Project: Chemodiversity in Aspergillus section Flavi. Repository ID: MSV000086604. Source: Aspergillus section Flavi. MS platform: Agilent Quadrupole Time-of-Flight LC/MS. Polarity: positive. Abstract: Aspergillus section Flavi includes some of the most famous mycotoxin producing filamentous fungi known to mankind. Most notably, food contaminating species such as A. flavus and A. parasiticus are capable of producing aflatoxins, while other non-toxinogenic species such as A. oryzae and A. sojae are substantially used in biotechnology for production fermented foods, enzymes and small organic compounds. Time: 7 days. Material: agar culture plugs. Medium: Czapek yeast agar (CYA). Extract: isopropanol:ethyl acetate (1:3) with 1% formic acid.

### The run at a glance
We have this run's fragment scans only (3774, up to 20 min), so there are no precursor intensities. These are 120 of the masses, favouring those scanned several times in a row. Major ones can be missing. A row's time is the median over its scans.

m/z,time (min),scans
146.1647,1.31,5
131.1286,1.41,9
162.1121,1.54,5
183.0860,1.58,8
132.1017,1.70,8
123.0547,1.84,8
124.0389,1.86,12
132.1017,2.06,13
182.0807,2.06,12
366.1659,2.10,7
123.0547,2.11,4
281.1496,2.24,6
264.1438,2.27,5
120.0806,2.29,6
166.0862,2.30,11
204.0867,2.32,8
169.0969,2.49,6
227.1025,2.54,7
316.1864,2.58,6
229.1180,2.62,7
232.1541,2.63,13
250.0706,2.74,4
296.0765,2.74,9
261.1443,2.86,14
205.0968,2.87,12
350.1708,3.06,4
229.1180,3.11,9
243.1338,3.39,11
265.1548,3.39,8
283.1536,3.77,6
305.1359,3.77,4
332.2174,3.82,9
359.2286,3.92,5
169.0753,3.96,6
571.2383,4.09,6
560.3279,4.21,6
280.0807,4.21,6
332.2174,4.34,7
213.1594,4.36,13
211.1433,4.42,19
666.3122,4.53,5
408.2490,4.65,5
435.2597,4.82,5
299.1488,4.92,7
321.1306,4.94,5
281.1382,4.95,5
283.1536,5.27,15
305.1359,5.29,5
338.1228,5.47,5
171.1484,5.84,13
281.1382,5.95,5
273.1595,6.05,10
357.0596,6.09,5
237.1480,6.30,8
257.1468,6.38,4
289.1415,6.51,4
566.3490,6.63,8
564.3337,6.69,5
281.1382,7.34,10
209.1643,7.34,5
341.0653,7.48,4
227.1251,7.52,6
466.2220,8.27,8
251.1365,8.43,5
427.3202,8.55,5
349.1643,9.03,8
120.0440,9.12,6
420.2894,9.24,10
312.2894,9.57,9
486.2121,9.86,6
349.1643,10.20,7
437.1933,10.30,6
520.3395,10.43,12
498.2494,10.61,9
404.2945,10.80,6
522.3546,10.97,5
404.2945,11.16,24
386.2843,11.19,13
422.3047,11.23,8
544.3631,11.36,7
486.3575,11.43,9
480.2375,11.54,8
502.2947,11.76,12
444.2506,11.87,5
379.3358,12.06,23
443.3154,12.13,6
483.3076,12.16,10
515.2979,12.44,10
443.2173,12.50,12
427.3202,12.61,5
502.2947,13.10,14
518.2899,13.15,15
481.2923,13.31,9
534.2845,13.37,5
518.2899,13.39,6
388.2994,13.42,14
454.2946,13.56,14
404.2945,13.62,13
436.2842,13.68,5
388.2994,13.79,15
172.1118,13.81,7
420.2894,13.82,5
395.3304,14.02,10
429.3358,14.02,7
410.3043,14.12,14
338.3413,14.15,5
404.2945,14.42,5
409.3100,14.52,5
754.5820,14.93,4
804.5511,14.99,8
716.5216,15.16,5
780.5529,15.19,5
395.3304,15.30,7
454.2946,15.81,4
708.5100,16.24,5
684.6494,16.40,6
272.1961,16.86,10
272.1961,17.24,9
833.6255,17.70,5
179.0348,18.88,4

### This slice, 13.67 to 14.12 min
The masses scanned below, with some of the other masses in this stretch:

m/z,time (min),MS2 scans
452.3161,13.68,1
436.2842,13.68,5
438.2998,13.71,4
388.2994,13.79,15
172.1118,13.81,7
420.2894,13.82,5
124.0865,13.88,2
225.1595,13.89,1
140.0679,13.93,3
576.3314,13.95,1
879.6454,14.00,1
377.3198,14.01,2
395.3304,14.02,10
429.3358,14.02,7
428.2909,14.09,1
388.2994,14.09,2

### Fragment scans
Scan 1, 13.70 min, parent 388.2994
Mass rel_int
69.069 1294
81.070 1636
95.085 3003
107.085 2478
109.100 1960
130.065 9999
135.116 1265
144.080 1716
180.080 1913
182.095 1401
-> Tentative composition C28H38N+.
Fragment ions:
  69.069 C5H9+
  81.070 C6H9+
  95.085 C7H11+
  107.085 C8H11+
  109.100 C8H13+
  130.065 C9H8N+
  144.080 C10H10N+
  180.080 C13H10N+
  182.095 C13H12N+

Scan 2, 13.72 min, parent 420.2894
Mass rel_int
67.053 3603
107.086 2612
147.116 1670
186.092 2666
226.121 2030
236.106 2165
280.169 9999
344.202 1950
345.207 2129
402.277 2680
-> Tentative composition C28H38NO2+. This scan alone may not settle the call.
Fragment ions:
  67.053 C5H7+
  107.086 C8H11+
  147.116 C11H15+
  186.092 C12H12NO+
  226.121 C15H16NO+
  236.106 C16H14NO+
  280.169 C19H22NO+
  345.207 C24H27NO+•
  402.277 C28H36NO+ (loss of H2O)

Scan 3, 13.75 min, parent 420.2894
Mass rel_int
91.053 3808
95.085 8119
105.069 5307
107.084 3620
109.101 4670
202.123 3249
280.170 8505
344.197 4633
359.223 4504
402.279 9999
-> Composition C28H38NO2+; not identified further. This scan alone may not settle the call.
Fragment ions:
  91.053 C7H7+
  95.085 C7H11+
  105.069 C8H9+
  109.101 C8H13+
  202.123 C13H16NO+
  280.170 C19H22NO+
  359.223 C25H29NO+•
  402.279 C28H36NO+ (loss of H2O)

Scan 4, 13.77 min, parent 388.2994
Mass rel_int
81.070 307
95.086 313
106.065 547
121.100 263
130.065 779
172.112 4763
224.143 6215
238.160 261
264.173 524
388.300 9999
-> Composition C28H38N+; not identified further.
Fragment ions:
  81.070 C6H9+
  95.086 C7H11+
  106.065 C7H8N+
  130.065 C9H8N+
  172.112 C12H14N+
  224.143 C16H18N+
  238.160 C17H20N+
  264.173 C19H22N+
  388.300 precursor

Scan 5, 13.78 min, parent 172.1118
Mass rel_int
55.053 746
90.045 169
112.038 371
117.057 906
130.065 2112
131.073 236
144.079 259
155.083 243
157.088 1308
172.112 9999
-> Composition C12H14N+; not identified further. This scan alone may not settle the call.
Fragment ions:
  55.053 C4H7+
  117.057 C8H7N+•
  130.065 C9H8N+ (loss of C3H6)
  131.073 C9H9N+•
  157.088 C11H11N+•
  172.112 precursor

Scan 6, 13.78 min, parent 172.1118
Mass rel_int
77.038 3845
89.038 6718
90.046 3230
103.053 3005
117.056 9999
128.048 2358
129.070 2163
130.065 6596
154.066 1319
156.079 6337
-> Ion C12H14N+, likely [M+H]+ of C12H13N; structure open.
Fragment ions:
  77.038 C6H5+ (loss of C6H9N)
  89.038 C7H5+ (loss of C5H9N)
  90.046 C7H6+•
  117.056 C8H7N+•
  129.070 C10H9+ (loss of C2H5N)
  130.065 C9H8N+ (loss of C3H6)

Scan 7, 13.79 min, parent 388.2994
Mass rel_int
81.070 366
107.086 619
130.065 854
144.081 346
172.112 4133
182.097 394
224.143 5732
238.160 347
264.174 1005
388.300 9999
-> Composition C28H38N+; not identified further.
Fragment ions:
  81.070 C6H9+
  107.086 C8H11+
  130.065 C9H8N+
  144.081 C10H10N+
  172.112 C12H14N+
  182.097 C13H12N+
  224.143 C16H18N+
  238.160 C17H20N+
  264.174 C19H22N+
  388.300 precursor

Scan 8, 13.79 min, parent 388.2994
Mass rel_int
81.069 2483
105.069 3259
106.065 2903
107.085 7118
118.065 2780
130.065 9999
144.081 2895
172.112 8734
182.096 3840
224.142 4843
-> Composition C28H38N+; not identified further. This scan alone may not settle the call.
Fragment ions:
  81.069 C6H9+
  105.069 C8H9+
  106.065 C7H8N+
  107.085 C8H11+
  118.065 C8H8N+
  130.065 C9H8N+
  144.081 C10H10N+
  172.112 C12H14N+
  182.096 C13H12N+
  224.142 C16H18N+

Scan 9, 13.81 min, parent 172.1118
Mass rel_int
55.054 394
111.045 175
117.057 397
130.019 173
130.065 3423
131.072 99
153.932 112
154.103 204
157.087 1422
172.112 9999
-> Ion C12H14N+, likely [M+H]+ of C12H13N; structure open. This scan alone may not settle the call.
Chance of each structure for C12H13N [M+H]+:
  3-(2-methylprop-1-enyl)-1H-indole, CC(C)=Cc1c[nH]c2ccccc12 0.16
  not listed 0.84
Fragment ions:
  55.054 C4H7+
  117.057 C8H7N+•
  130.065 C9H8N+ (loss of C3H6)
  172.112 precursor

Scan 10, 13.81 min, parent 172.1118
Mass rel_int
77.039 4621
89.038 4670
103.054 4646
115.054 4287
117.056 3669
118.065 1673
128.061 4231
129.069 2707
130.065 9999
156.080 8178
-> Composition C12H14N+; not identified further.
Fragment ions:
  77.039 C6H5+ (loss of C6H9N)
  89.038 C7H5+ (loss of C5H9N)
  103.054 C8H7+ (loss of C4H7N)
  115.054 C9H7+ (loss of C3H7N)
  117.056 C8H7N+•
  118.065 C8H8N+ (loss of C4H6)
  128.061 C10H8+•
  129.069 C10H9+ (loss of C2H5N)
  130.065 C9H8N+ (loss of C3H6)
  156.080 C11H10N+ (loss of CH4)

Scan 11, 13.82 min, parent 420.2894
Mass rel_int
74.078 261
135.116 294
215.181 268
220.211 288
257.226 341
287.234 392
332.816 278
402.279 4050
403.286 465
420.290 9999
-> Ion C28H38NO2+, likely [M+H]+ of C28H37NO2; structure open.
Fragment ions:
  135.116 C10H15+
  257.226 C19H29+
  402.279 C28H36NO+ (loss of H2O)
  403.286 C28H37NO+•
  420.290 precursor

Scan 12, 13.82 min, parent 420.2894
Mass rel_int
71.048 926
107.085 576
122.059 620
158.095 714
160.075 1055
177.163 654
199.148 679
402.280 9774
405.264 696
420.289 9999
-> Composition C28H38NO2+; not identified further.
Fragment ions:
  71.048 C4H7O+
  107.085 C8H11+
  122.059 C7H8NO+
  158.095 C11H12N+
  160.075 C10H10NO+
  177.163 C13H21+
  199.148 C15H19+
  402.280 C28H36NO+ (loss of H2O)
  420.289 precursor

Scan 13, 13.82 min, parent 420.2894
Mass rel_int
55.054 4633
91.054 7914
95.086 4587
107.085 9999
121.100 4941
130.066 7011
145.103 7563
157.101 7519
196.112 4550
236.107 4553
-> Ion C28H38NO2+, likely [M+H]+ of C28H37NO2; structure open. This scan alone may not settle the call.
Fragment ions:
  55.054 C4H7+
  91.054 C7H7+
  95.086 C7H11+
  107.085 C8H11+
  121.100 C9H13+
  157.101 C12H13+
  196.112 C14H14N+
  236.107 C16H14NO+

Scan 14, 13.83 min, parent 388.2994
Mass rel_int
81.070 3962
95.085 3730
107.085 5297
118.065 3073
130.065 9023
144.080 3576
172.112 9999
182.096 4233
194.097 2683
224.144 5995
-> Composition C28H38N+; not identified further. This scan alone may not settle the call.
Fragment ions:
  81.070 C6H9+
  95.085 C7H11+
  107.085 C8H11+
  118.065 C8H8N+
  130.065 C9H8N+
  144.080 C10H10N+
  172.112 C12H14N+
  182.096 C13H12N+
  194.097 C14H12N+
  224.144 C16H18N+

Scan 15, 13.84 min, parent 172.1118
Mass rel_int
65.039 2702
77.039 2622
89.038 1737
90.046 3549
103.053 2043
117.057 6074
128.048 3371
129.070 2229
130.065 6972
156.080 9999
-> Composition C12H14N+; not identified further.
Fragment ions:
  65.039 C5H5+
  77.039 C6H5+ (loss of C6H9N)
  89.038 C7H5+ (loss of C5H9N)
  90.046 C7H6+•
  117.057 C8H7N+•
  128.048 C9H6N+ (loss of C3H8)
  129.070 C10H9+ (loss of C2H5N)
  130.065 C9H8N+ (loss of C3H6)
  156.080 C11H10N+ (loss of CH4)

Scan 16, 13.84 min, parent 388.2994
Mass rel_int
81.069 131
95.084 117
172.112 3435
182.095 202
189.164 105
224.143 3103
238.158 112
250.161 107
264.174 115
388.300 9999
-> Composition C28H38N+; not identified further.
Fragment ions:
  172.112 C12H14N+
  224.143 C16H18N+
  388.300 precursor

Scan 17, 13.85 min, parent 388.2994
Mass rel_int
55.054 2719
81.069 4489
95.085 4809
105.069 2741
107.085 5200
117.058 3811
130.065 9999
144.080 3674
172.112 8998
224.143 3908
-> Tentative composition C28H38N+. This scan alone may not settle the call.
Fragment ions:
  55.054 C4H7+
  81.069 C6H9+
  95.085 C7H11+
  105.069 C8H9+
  107.085 C8H11+
  117.058 C8H7N+•
  130.065 C9H8N+
  144.080 C10H10N+
  172.112 C12H14N+
  224.143 C16H18N+

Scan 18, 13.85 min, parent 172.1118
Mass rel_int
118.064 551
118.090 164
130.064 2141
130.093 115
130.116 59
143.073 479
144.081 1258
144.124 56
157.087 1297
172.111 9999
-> Ion C12H14N+, likely [M+H]+ of C12H13N; structure open. This scan alone may not settle the call.
Chance of each structure for C12H13N [M+H]+:
  3-(2-methylprop-1-enyl)-1H-indole, CC(C)=Cc1c[nH]c2ccccc12 0.16
  not listed 0.84
Fragment ions:
  118.064 C8H8N+ (loss of C4H6)
  130.064 C9H8N+ (loss of C3H6)
  143.073 C10H9N+•
  144.081 C10H10N+ (loss of C2H4)
  172.111 precursor

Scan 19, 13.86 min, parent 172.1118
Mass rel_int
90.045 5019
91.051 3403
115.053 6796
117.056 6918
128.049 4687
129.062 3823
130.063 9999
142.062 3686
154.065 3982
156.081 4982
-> Ion C12H14N+, likely [M+H]+ of C12H13N; structure open. Some main peaks are unassigned, so the spectrum may be mixed.

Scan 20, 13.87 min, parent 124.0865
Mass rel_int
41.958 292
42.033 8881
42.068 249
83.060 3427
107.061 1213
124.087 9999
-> Composition C6H10N3+; not identified further.
Fragment ions:
  42.033 C2H4N+ (loss of C4H6N2)
  83.060 C4H7N2+ (loss of C2H3N)
  107.061 C6H7N2+ (loss of NH3)
  124.087 precursor

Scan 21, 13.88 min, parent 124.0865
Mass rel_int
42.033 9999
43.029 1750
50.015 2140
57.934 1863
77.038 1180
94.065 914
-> Ion C6H10N3+, likely [M+H]+ of C6H9N3; structure open.
Chance of each structure for C6H9N3 [M+H]+:
  benzene-1,3,5-triamine, Nc1cc(N)cc(N)c1 0.15
  not listed 0.85
Fragment ions:
  42.033 C2H4N+ (loss of C4H6N2)
  50.015 C4H2+•

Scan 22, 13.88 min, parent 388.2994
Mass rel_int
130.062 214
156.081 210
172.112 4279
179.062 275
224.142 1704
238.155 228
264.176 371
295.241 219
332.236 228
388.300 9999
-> Composition C28H38N+; not identified further.
Fragment ions:
  156.081 C11H10N+
  172.112 C12H14N+
  224.142 C16H18N+
  264.176 C19H22N+
  295.241 C22H31+ (loss of C6H7N)
  332.236 C24H30N+ (loss of C4H8)
  388.300 precursor

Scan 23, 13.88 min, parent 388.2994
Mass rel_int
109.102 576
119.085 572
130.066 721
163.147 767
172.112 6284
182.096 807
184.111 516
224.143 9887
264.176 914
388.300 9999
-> Composition C28H38N+; not identified further.
Fragment ions:
  119.085 C9H11+
  130.066 C9H8N+
  163.147 C12H19+
  172.112 C12H14N+
  182.096 C13H12N+
  184.111 C13H14N+
  224.143 C16H18N+
  264.176 C19H22N+
  388.300 precursor

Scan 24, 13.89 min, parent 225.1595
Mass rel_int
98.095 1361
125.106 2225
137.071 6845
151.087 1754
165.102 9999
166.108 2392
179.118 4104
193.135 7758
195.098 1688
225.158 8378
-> Composition C12H21N2O2+; not identified further.
Fragment ions:
  125.106 C7H13N2+
  137.071 C7H9N2O+ (loss of C5H12O)
  151.087 C8H11N2O+ (loss of C4H10O)
  165.102 C9H13N2O+ (loss of C3H8O)
  179.118 C10H15N2O+ (loss of C2H6O)
  225.158 precursor

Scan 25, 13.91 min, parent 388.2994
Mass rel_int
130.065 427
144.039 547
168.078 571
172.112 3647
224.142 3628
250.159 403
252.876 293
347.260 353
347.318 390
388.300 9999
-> Composition C28H38N+; not identified further. This scan alone may not settle the call.
Fragment ions:
  130.065 C9H8N+
  172.112 C12H14N+
  224.142 C16H18N+
  250.159 C18H20N+
  388.300 precursor

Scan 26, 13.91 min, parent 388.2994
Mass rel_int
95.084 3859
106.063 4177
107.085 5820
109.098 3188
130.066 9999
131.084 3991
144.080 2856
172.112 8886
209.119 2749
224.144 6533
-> Composition C28H38N+; not identified further. This scan alone may not settle the call.
Fragment ions:
  95.084 C7H11+
  107.085 C8H11+
  144.080 C10H10N+
  172.112 C12H14N+
  209.119 C15H15N+•
  224.144 C16H18N+

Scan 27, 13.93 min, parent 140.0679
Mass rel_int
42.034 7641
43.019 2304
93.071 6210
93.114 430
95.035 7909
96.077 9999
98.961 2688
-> Tentative composition C5H11NNaO2+. This scan alone may not settle the call.

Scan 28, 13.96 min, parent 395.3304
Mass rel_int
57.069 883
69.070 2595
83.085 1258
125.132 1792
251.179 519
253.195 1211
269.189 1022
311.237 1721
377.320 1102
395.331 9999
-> Composition C28H43O+; not identified further.
Fragment ions:
  57.069 C4H9+
  69.070 C5H9+
  83.085 C6H11+
  125.132 C9H17+
  251.179 C19H23+
  253.195 C19H25+
  269.189 C19H25O+
  311.237 C22H31O+ (loss of C6H12)
  377.320 C28H41+ (loss of H2O)
  395.331 precursor

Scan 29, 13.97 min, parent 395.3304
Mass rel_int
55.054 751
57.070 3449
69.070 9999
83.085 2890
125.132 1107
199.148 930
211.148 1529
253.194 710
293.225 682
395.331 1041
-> Composition C28H43O+; not identified further. Class: Steroids and steroid derivatives.
Fragment ions:
  55.054 C4H7+
  57.070 C4H9+
  69.070 C5H9+
  83.085 C6H11+
  125.132 C9H17+
  199.148 C15H19+
  211.148 C16H19+
  253.194 C19H25+
  293.225 C22H29+
  395.331 precursor

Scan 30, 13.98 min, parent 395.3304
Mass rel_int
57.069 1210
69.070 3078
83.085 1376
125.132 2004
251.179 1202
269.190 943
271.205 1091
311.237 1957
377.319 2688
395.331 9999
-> Composition C28H43O+; not identified further.
Fragment ions:
  57.069 C4H9+
  69.070 C5H9+
  83.085 C6H11+
  125.132 C9H17+
  251.179 C19H23+
  269.190 C19H25O+
  271.205 C19H27O+
  311.237 C22H31O+ (loss of C6H12)
  377.319 C28H41+ (loss of H2O)
  395.331 precursor

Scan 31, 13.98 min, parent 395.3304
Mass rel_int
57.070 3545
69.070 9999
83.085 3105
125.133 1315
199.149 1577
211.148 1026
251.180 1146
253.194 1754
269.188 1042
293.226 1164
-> Composition C28H43O+; not identified further.
Fragment ions:
  57.070 C4H9+
  69.070 C5H9+
  83.085 C6H11+
  125.133 C9H17+
  199.149 C15H19+
  211.148 C16H19+
  251.180 C19H23+
  253.194 C19H25+
  269.188 C19H25O+
  293.226 C22H29+

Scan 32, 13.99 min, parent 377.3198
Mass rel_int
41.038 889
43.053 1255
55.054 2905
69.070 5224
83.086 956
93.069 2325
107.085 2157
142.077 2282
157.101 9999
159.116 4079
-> Tentative composition C28H41+. This scan alone may not settle the call.
Fragment ions:
  41.038 C3H5+
  43.053 C3H7+
  55.054 C4H7+
  69.070 C5H9+
  83.086 C6H11+
  93.069 C7H9+
  107.085 C8H11+
  142.077 C11H10+•
  157.101 C12H13+
  159.116 C12H15+

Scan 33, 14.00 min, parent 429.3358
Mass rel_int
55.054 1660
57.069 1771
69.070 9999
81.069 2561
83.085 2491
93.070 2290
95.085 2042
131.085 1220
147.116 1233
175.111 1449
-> [M+H]+ of C28H44O3. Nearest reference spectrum Ergosterol peroxide, CC(C)C(C)C=CC(C)C1CCC2C1(C)CCC1C23C=CC2(CC(O)CCC12C)OO3; the fit is partial, so an isomer is as likely.
Fragment ions:
  55.054 C4H7+
  57.069 C4H9+
  69.070 C5H9+
  81.069 C6H9+
  83.085 C6H11+
  93.070 C7H9+
  95.085 C7H11+
  131.085 C10H11+
  147.116 C11H15+
  175.111 C12H15O+

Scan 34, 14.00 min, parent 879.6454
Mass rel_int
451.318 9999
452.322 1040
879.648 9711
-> Elutes with scan 33, and the two masses fit one molecule, C28H44O3, as [M+H]+ there and [2M+Na]+ here. Tentatively Ergosterol peroxide, CC(C)C(C)C=CC(C)C1CCC2C1(C)CCC1C23C=CC2(CC(O)CCC12C)OO3 (C28H44O3, [2M+Na]+). This ion alone may not settle the call.

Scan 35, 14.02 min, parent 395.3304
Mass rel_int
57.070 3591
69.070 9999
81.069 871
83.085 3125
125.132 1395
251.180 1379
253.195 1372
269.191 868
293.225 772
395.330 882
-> Composition C28H43O+; not identified further.
Fragment ions:
  57.070 C4H9+
  69.070 C5H9+
  81.069 C6H9+
  83.085 C6H11+
  125.132 C9H17+
  251.180 C19H23+
  253.195 C19H25+
  269.191 C19H25O+
  293.225 C22H29+
  395.330 precursor

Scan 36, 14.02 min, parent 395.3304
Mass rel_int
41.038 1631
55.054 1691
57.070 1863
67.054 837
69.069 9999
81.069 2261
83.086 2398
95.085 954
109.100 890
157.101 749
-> Ion C28H43O+, likely [M+H]+ of C28H42O; structure open.
Fragment ions:
  41.038 C3H5+
  55.054 C4H7+
  57.070 C4H9+
  67.054 C5H7+
  69.069 C5H9+
  81.069 C6H9+
  83.086 C6H11+
  95.085 C7H11+
  109.100 C8H13+
  157.101 C12H13+

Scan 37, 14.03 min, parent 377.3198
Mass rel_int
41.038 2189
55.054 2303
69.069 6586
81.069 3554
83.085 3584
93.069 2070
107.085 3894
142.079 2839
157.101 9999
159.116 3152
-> Comes out with scan 36, and together they fit one molecule, C28H42O, as [M+H]+ there and [M+H-H2O]+ here. So this ion is probably C28H41+.
Fragment ions:
  41.038 C3H5+
  55.054 C4H7+
  69.069 C5H9+
  81.069 C6H9+
  83.085 C6H11+
  93.069 C7H9+
  107.085 C8H11+
  157.101 C12H13+
  159.116 C12H15+

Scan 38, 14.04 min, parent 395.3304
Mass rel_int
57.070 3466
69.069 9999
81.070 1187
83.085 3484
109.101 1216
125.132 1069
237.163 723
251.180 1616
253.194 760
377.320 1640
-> Composition C28H43O+; not identified further.
Fragment ions:
  57.070 C4H9+
  69.069 C5H9+
  81.070 C6H9+
  83.085 C6H11+
  109.101 C8H13+
  125.132 C9H17+
  237.163 C18H21+
  251.180 C19H23+
  253.194 C19H25+
  377.320 C28H41+ (loss of H2O)

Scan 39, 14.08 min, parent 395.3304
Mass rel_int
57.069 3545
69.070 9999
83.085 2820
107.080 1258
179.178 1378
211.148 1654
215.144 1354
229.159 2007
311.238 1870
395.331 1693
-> Tentative composition C28H43O+.
Fragment ions:
  57.069 C4H9+
  69.070 C5H9+
  83.085 C6H11+
  211.148 C16H19+
  229.159 C16H21O+
  395.331 precursor

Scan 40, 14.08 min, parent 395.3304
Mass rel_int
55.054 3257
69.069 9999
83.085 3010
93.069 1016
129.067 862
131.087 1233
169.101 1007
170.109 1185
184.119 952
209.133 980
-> Ion C28H43O+, likely [M+H]+ of C28H42O; structure open.
Fragment ions:
  55.054 C4H7+
  69.069 C5H9+
  83.085 C6H11+
  93.069 C7H9+
  169.101 C13H13+
  170.109 C13H14+•
  209.133 C16H17+

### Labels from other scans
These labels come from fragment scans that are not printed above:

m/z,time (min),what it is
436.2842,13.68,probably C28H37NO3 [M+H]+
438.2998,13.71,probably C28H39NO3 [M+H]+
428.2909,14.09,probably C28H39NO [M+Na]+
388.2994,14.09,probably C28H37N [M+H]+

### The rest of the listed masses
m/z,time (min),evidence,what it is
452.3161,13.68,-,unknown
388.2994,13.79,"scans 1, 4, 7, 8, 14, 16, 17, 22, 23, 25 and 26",tentatively C28H38N+
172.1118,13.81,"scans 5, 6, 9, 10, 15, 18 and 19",probably C12H13N [M+H]+
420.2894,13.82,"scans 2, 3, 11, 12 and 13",probably C28H37NO2 [M+H]+
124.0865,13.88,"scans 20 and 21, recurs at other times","probably C6H9N3 [M+H]+ (perhaps background, or a peak's tail)"
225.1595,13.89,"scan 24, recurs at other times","C12H21N2O2+ (perhaps background, or a peak's tail)"
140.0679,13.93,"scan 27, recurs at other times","tentatively C5H11NNaO2+ (perhaps background, or a peak's tail)"
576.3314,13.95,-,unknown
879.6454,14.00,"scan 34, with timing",probably [2M+Na]+ of the molecule that gives 429.3358 (tentatively Ergosterol peroxide or an isomer)
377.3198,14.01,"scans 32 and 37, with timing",probably [M+H-H2O]+ of the molecule that gives 395.3304 (C28H42O)
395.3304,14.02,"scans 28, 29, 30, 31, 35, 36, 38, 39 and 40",probably C28H42O [M+H]+
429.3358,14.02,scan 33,"tentatively Ergosterol peroxide or an isomer, C28H44O3 [M+H]+"

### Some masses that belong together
- At 14.02 min, 2 masses probably come from one molecule, C28H42O: 395.3304 [M+H]+ and 377.3198 [M+H-H2O]+.
- At 14.02 min, 2 masses probably come from one molecule, tentatively Ergosterol peroxide or an isomer (C28H44O3): 429.3358 [M+H]+ and 879.6454 [2M+Na]+.